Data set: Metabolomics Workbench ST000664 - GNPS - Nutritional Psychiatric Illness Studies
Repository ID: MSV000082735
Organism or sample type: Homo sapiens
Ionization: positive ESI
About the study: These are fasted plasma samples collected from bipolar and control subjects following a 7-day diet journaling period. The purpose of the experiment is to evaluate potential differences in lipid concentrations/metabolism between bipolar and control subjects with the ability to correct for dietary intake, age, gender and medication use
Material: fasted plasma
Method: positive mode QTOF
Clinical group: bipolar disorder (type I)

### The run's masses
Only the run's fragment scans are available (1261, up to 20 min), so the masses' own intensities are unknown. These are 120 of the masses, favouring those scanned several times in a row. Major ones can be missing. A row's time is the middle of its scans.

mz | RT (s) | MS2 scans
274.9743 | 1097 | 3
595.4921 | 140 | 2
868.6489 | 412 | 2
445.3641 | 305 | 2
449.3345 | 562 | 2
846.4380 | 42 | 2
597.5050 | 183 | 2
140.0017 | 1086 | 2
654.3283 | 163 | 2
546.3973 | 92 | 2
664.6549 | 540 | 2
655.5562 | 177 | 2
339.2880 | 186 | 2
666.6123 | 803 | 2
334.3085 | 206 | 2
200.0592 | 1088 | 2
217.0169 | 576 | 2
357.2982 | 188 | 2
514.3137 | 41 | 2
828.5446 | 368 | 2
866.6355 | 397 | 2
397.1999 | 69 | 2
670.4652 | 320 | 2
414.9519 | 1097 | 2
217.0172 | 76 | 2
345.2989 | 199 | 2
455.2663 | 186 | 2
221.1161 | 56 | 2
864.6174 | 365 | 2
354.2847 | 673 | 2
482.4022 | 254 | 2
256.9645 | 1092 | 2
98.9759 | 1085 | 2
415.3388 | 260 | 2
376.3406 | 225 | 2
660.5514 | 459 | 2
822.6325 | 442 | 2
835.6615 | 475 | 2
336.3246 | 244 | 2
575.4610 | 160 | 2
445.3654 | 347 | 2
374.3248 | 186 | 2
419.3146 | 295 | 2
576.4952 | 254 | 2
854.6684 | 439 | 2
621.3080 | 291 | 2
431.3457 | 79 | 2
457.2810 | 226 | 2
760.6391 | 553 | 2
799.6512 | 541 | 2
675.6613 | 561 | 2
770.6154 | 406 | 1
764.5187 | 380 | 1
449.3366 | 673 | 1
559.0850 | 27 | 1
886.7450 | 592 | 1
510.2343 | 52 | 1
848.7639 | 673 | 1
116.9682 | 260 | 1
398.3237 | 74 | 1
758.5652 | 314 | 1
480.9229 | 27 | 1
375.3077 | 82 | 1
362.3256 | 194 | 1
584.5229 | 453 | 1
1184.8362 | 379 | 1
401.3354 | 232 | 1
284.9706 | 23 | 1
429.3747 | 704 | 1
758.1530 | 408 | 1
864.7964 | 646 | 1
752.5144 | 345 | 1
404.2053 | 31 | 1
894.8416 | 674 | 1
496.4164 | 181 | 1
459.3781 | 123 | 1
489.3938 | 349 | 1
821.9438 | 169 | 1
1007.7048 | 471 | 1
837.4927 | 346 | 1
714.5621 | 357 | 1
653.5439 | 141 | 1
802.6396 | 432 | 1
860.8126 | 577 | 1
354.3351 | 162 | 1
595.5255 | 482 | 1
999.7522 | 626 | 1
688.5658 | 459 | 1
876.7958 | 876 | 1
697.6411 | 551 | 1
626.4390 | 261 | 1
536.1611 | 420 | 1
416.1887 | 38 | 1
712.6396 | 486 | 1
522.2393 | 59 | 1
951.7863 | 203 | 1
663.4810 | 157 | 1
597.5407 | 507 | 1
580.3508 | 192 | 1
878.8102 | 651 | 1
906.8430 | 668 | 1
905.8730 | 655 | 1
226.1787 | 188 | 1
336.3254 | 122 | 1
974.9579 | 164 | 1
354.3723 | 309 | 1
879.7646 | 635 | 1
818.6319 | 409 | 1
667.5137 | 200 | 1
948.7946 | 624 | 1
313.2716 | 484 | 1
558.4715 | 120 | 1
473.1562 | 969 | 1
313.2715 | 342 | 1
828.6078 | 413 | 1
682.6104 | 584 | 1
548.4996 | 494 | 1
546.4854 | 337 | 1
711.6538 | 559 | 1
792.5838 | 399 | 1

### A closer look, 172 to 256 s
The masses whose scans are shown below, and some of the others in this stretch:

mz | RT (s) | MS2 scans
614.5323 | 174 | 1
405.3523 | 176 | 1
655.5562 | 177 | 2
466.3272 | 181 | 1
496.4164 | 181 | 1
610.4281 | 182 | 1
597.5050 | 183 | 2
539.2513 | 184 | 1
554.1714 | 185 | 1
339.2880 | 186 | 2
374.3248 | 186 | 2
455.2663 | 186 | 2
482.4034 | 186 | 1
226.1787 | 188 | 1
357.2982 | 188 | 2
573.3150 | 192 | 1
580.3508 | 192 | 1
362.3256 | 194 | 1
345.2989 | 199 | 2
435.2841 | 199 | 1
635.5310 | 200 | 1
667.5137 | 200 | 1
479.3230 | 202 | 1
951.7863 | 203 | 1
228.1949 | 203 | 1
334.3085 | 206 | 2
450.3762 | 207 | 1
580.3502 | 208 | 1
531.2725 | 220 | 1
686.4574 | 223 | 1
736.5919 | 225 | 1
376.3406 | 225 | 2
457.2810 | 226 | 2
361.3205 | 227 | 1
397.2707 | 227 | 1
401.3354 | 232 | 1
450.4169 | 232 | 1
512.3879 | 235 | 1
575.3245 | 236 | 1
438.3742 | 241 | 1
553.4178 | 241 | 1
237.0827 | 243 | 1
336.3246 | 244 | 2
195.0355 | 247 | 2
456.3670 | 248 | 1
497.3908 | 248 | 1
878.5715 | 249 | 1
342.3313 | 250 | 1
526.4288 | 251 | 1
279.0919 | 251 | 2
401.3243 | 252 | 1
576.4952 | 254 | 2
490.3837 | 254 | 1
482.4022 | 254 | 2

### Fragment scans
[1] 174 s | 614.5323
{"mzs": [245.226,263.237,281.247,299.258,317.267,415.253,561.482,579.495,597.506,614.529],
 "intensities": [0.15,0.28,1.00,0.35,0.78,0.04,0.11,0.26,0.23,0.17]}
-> Ion C36H72NO6+, likely [M+NH4]+ of C36H68O6; structure open. (p = 0.91).
Peak assignments: m/z 245.226 C18H29+ | m/z 263.237 C18H31O+ | m/z 281.247 C18H33O2+ | m/z 299.258 C18H35O3+ | m/z 317.267 C18H37O4+ | m/z 579.495 C36H67O5+ (loss of H2O + NH3) | m/z 597.506 C36H69O6+ (loss of NH3)

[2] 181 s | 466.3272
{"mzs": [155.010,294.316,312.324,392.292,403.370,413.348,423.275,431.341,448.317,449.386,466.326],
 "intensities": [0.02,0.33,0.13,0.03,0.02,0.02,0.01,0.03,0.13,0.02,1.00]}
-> Ion C23H49NO6P+, likely [M+H]+ of C23H48NO6P; structure open. (p = 0.97).
Peak assignments: m/z 155.010 C3H8O5P+ | m/z 294.316 C20H40N+ | m/z 312.324 C20H42NO+ | m/z 392.292 C20H43NO4P+ (loss of C3H6O2) | m/z 448.317 C23H47NO5P+ (loss of H2O) | m/z 466.326 precursor

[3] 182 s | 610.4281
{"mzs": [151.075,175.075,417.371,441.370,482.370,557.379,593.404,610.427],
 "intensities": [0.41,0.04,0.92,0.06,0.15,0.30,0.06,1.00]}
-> Ion C34H60NO8+, likely [M+NH4]+ of C34H56O8; structure open. (p = 1.00).
Peak assignments: m/z 151.075 C9H11O2+ | m/z 175.075 C11H11O2+ | m/z 417.371 C28H49O2+ | m/z 441.370 C30H49O2+ | m/z 482.370 C24H52NO8+ | m/z 593.404 C34H57O8+ (loss of NH3) | m/z 610.427 precursor
Structure candidates for C34H56O8 [M+NH4]+, most likely first: 0.19 Cc1c(OC2OC(C(=O)O)C(O)C(O)C2O)cc2c(c1C)OC(C)(CCCC(C)CCCC(C)CCCC(C)C)CC2 (in silico) | 0.81 none of these

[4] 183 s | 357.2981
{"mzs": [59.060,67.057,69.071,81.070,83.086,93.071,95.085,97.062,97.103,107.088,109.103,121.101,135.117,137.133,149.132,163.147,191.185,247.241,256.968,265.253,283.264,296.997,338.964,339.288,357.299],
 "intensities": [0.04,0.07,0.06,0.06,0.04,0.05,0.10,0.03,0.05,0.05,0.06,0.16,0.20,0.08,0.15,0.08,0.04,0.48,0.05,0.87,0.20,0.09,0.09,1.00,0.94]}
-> Lipid MG 18:1 (C21H40O4, [M+H]+), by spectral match. Double-bond position and branching are not determined.
Peak assignments: m/z 69.071 C5H9+ | m/z 81.070 C6H9+ | m/z 83.086 C6H11+ | m/z 93.071 C7H9+ | m/z 95.085 C7H11+ | m/z 121.101 C9H13+ | m/z 135.117 C10H15+ | m/z 137.133 C10H17+ | m/z 149.132 C11H17+ | m/z 163.147 C12H19+ | m/z 247.241 C18H31+ | m/z 265.253 C18H33O+ (loss of C3H8O3) | m/z 283.264 C18H35O2+ (loss of C3H6O2) | m/z 339.288 C21H39O3+ (loss of H2O) | m/z 357.299 precursor

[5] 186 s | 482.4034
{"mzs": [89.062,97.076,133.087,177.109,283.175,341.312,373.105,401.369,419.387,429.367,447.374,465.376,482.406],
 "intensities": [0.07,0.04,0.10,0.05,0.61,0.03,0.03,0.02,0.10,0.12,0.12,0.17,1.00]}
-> Ion C25H56NO7+, likely [M+NH4]+ of C25H52O7; structure open. (p = 0.95). Likely class: Organooxygen compounds.
Peak assignments: m/z 283.175 C12H27O7+ | m/z 465.376 C25H53O7+ (loss of NH3) | m/z 482.406 precursor
Structure candidates for C25H52O7 [M+NH4]+, most likely first: 0.20 CCCCCCCCCCCCCOCCOCCOCCOCCOCCOCCO | 0.05 CCCCCCCCCCCC(C)OCCOCCOCCOCCOCCOCCO (in silico) | 0.75 none of these

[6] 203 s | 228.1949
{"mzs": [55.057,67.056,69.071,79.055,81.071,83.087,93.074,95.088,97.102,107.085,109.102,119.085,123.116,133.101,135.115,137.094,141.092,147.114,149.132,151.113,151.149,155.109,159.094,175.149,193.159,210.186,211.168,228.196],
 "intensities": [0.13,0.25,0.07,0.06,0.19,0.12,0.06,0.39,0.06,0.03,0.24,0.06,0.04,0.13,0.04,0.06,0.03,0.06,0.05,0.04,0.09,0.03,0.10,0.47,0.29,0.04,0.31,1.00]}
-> Ion formula C13H26NO2+; adduct and structure open. (p = 1.00).
Peak assignments: m/z 69.071 C5H9+ | m/z 79.055 C6H7+ | m/z 97.102 C7H13+ | m/z 107.085 C8H11+ | m/z 109.102 C8H13+ | m/z 119.085 C9H11+ | m/z 123.116 C9H15+ | m/z 133.101 C10H13+ | m/z 141.092 C8H13O2+ (loss of C5H13N) | m/z 149.132 C11H17+ | m/z 151.149 C11H19+ (loss of C2H7NO2) | m/z 175.149 C13H19+ (loss of 2 H2O + NH3) | m/z 193.159 C13H21O+ (loss of H2O + NH3) | m/z 210.186 C13H24NO+ (loss of H2O) | m/z 211.168 C13H23O2+ (loss of NH3) | m/z 228.196 precursor

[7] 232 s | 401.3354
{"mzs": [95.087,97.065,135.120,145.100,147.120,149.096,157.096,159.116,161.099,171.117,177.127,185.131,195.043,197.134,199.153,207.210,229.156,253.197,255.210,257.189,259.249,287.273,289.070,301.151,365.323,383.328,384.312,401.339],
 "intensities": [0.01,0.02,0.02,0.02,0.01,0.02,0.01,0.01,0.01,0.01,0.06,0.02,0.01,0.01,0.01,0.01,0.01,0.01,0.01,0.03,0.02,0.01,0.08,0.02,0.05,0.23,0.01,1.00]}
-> Best ion formula, uncertain: C22H45N2O4+. (p = 0.80).
Peak assignments: m/z 95.087 C7H11+ | m/z 97.065 C6H9O+ | m/z 149.096 C10H13O+ | m/z 159.116 C12H15+ | m/z 171.117 C13H15+ | m/z 177.127 C12H17O+ | m/z 185.131 C14H17+ | m/z 207.210 C15H27+ | m/z 229.156 C11H21N2O3+ | m/z 255.210 C19H27+ | m/z 287.273 C21H35+ | m/z 383.328 C22H43N2O3+ (loss of H2O) | m/z 384.312 C22H42NO4+ (loss of NH3) | m/z 401.339 precursor

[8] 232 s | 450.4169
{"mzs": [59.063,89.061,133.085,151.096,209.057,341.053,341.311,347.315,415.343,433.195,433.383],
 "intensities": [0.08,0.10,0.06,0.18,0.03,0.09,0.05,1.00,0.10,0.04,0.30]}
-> Ion C25H56NO5+, likely [M+NH4]+ of C25H52O5; structure open. (p = 0.76).
Peak assignments: m/z 151.096 C6H15O4+ | m/z 347.315 C20H43O4+

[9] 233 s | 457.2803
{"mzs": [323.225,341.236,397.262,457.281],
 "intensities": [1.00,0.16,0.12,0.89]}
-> Formula candidates: C23H42N2O5P+, score 0.09. Losses from the precursor: C2H4O2 to 397.262.

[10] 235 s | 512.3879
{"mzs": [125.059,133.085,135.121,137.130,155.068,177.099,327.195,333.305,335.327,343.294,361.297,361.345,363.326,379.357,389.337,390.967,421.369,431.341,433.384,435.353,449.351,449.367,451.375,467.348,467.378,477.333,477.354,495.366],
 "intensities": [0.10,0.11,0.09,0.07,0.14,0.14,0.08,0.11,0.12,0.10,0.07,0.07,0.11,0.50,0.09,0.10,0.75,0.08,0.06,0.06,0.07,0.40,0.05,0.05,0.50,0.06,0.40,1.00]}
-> Losses from the precursor: NH3 to 495.366, H2O + NH3 to 477.354.

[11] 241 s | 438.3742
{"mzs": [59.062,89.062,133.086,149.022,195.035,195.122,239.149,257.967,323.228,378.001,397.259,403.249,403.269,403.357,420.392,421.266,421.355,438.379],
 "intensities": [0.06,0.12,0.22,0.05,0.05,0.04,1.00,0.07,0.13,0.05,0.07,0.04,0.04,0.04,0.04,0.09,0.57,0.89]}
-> Ion C23H52NO6+, likely [M+NH4]+ of C23H48O6; structure open. This scan alone may not settle the call. (p = 0.71).
Peak assignments: m/z 195.122 C8H19O5+ | m/z 239.149 C10H23O6+ | m/z 421.355 C23H49O6+ (loss of NH3) | m/z 438.379 precursor
Structure candidates for C23H48O6 [M+NH4]+, most likely first: 0.16 2-[2-[2-[2-(2-tridecoxyethoxy)ethoxy]ethoxy]ethoxy]ethanol, CCCCCCCCCCCCCOCCOCCOCCOCCOCCO | 0.84 none of these

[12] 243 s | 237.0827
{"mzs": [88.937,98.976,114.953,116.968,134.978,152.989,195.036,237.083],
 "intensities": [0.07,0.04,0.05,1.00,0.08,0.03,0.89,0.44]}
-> Likely inorganic or metal-containing ion. (p = 0.93)

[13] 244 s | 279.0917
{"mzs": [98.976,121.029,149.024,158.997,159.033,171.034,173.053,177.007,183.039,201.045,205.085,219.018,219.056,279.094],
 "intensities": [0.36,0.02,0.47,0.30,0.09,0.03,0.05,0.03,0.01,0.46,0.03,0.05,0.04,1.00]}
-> Ion formula C18H16OP+; adduct and structure open.

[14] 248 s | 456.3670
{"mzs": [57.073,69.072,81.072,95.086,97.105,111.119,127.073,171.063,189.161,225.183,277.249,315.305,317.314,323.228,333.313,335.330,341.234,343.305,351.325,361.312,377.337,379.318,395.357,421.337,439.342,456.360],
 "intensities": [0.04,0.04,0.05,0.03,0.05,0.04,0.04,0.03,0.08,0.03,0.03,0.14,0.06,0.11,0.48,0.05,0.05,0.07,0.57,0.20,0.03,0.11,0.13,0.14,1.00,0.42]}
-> Ion C26H50NO5+, likely [M+NH4]+ of C26H46O5; structure open. This scan alone may not settle the call. (p = 0.82).
Peak assignments: m/z 315.305 C23H39+ | m/z 335.330 C23H43O+ | m/z 341.234 C19H33O5+ | m/z 351.325 C23H43O2+ | m/z 361.312 C24H41O2+ | m/z 439.342 C26H47O5+ (loss of NH3)
Structure candidates for C26H46O5 [M+NH4]+, most likely first: 0.19 CCCCCCCCCCCCCCCCCC=C1CC(CO)(COC(C)=O)OC1=O | 0.81 none of these

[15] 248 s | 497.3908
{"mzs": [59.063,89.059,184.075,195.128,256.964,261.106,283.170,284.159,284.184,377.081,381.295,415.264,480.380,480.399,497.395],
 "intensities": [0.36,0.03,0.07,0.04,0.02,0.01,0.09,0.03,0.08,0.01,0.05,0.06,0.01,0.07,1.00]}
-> Best ion formula, uncertain: C28H53N2O5+. Another ion of the same compound would help confirm this.

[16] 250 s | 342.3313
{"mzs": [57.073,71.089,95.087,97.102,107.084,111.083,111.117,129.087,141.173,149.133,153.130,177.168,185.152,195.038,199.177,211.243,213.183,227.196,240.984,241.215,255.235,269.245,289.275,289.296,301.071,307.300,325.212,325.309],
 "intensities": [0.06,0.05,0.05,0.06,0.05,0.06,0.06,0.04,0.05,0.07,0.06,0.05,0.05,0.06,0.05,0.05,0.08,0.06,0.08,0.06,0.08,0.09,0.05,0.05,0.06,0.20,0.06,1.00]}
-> Losses from the precursor: NH3 to 325.309. Fragments with one fitting formula: 111.117 C8H15+, 97.102 C7H13+.

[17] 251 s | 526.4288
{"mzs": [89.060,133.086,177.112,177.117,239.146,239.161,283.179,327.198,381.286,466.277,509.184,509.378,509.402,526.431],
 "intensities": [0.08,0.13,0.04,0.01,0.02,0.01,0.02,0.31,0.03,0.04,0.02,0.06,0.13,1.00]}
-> Ion formula C27H60NO8+; adduct and structure open. This scan alone may not settle the call.

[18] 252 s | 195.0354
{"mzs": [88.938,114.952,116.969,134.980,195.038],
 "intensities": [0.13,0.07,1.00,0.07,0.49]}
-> Likely inorganic or metal-containing ion. (p = 0.80)

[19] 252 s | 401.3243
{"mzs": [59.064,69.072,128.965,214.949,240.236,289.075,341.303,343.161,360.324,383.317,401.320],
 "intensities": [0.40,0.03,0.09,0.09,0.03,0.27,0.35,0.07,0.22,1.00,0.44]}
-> Best ion formula, uncertain: C23H45O5+. This scan alone may not settle the call. (p = 0.79).
Peak assignments: m/z 383.317 C23H43O4+ (loss of H2O)

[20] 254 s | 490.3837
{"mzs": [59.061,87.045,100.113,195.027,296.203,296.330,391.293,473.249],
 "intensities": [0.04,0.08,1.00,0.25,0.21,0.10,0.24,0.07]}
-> Ion C30H52NO4+, likely [M+H]+ of C30H51NO4; structure open. This scan alone may not settle the call. (p = 0.70).
Peak assignments: m/z 87.045 C4H7O2+ | m/z 100.113 C6H14N+ | m/z 296.330 C20H42N+

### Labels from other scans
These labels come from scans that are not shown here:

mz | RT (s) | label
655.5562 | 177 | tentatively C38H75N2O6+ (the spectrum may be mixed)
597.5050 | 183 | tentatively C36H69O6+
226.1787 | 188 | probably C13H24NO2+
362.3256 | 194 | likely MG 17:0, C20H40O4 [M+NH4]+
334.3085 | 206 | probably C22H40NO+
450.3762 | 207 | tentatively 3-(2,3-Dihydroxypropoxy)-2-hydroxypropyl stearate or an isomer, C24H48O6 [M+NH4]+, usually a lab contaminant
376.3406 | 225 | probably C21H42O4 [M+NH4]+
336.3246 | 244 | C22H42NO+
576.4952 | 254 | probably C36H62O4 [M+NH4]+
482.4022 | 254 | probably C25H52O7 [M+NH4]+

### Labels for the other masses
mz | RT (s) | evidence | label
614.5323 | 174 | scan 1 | probably C36H68O6 [M+NH4]+
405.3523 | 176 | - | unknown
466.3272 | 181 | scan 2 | probably C23H48NO6P [M+H]+
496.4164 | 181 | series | probably a PEG-type polymer or detergent, one of a series 44.026 Da apart in neutral mass
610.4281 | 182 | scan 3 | probably C34H56O8 [M+NH4]+
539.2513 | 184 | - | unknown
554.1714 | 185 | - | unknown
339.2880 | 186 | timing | probably [M+H-H2O]+ of the molecule that gives 357.2982 (putatively MG 18:1)
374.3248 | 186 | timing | probably [M+NH4]+ of the molecule that gives 357.2982 (putatively MG 18:1)
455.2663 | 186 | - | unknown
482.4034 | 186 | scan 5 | probably C25H52O7 [M+NH4]+
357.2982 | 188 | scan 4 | putatively MG 18:1, C21H40O4 [M+H]+
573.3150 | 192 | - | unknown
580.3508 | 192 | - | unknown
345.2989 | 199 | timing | probably [M+H]+ of the molecule that gives 362.3256 (likely MG 17:0)
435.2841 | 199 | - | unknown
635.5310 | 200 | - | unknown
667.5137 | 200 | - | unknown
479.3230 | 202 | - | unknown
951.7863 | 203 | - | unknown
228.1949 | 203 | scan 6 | C13H26NO2+
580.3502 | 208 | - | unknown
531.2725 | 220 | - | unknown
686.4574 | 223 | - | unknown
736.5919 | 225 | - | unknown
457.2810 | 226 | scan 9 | unknown
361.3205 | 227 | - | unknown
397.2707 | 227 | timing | probably [M+K]+ of the molecule that gives 376.3406 (C21H42O4)
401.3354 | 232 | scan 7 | tentatively C22H45N2O4+
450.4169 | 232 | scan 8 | probably C25H52O5 [M+NH4]+
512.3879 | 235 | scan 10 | unknown
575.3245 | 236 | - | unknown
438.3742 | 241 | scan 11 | probably C23H48O6 [M+NH4]+
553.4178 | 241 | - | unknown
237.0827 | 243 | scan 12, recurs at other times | probably an inorganic or metal-containing ion (perhaps background, or a peak's tail)
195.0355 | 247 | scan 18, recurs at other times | probably an inorganic or metal-containing ion (perhaps background, or a peak's tail)
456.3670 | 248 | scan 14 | probably C26H46O5 [M+NH4]+
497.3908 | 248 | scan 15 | tentatively C28H53N2O5+
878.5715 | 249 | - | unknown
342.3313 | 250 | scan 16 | unknown
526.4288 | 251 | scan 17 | probably C27H60NO8+
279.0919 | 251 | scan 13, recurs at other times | probably C18H16OP+ (perhaps background, or a peak's tail)
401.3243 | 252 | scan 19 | tentatively C23H45O5+
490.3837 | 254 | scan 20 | probably C30H51NO4 [M+H]+

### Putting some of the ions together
- At 188 s, 3 masses probably come from one molecule, putatively MG 18:1 (C21H40O4): 357.2982 [M+H]+, 374.3248 [M+NH4]+ and 339.2880 [M+H-H2O]+.
- At 194 s, 2 masses probably come from one molecule, likely MG 17:0 (C20H40O4): 362.3256 [M+NH4]+ and 345.2989 [M+H]+.
- At 225 s, 2 masses probably come from one molecule, C21H42O4: 376.3406 [M+NH4]+ and 397.2707 [M+K]+.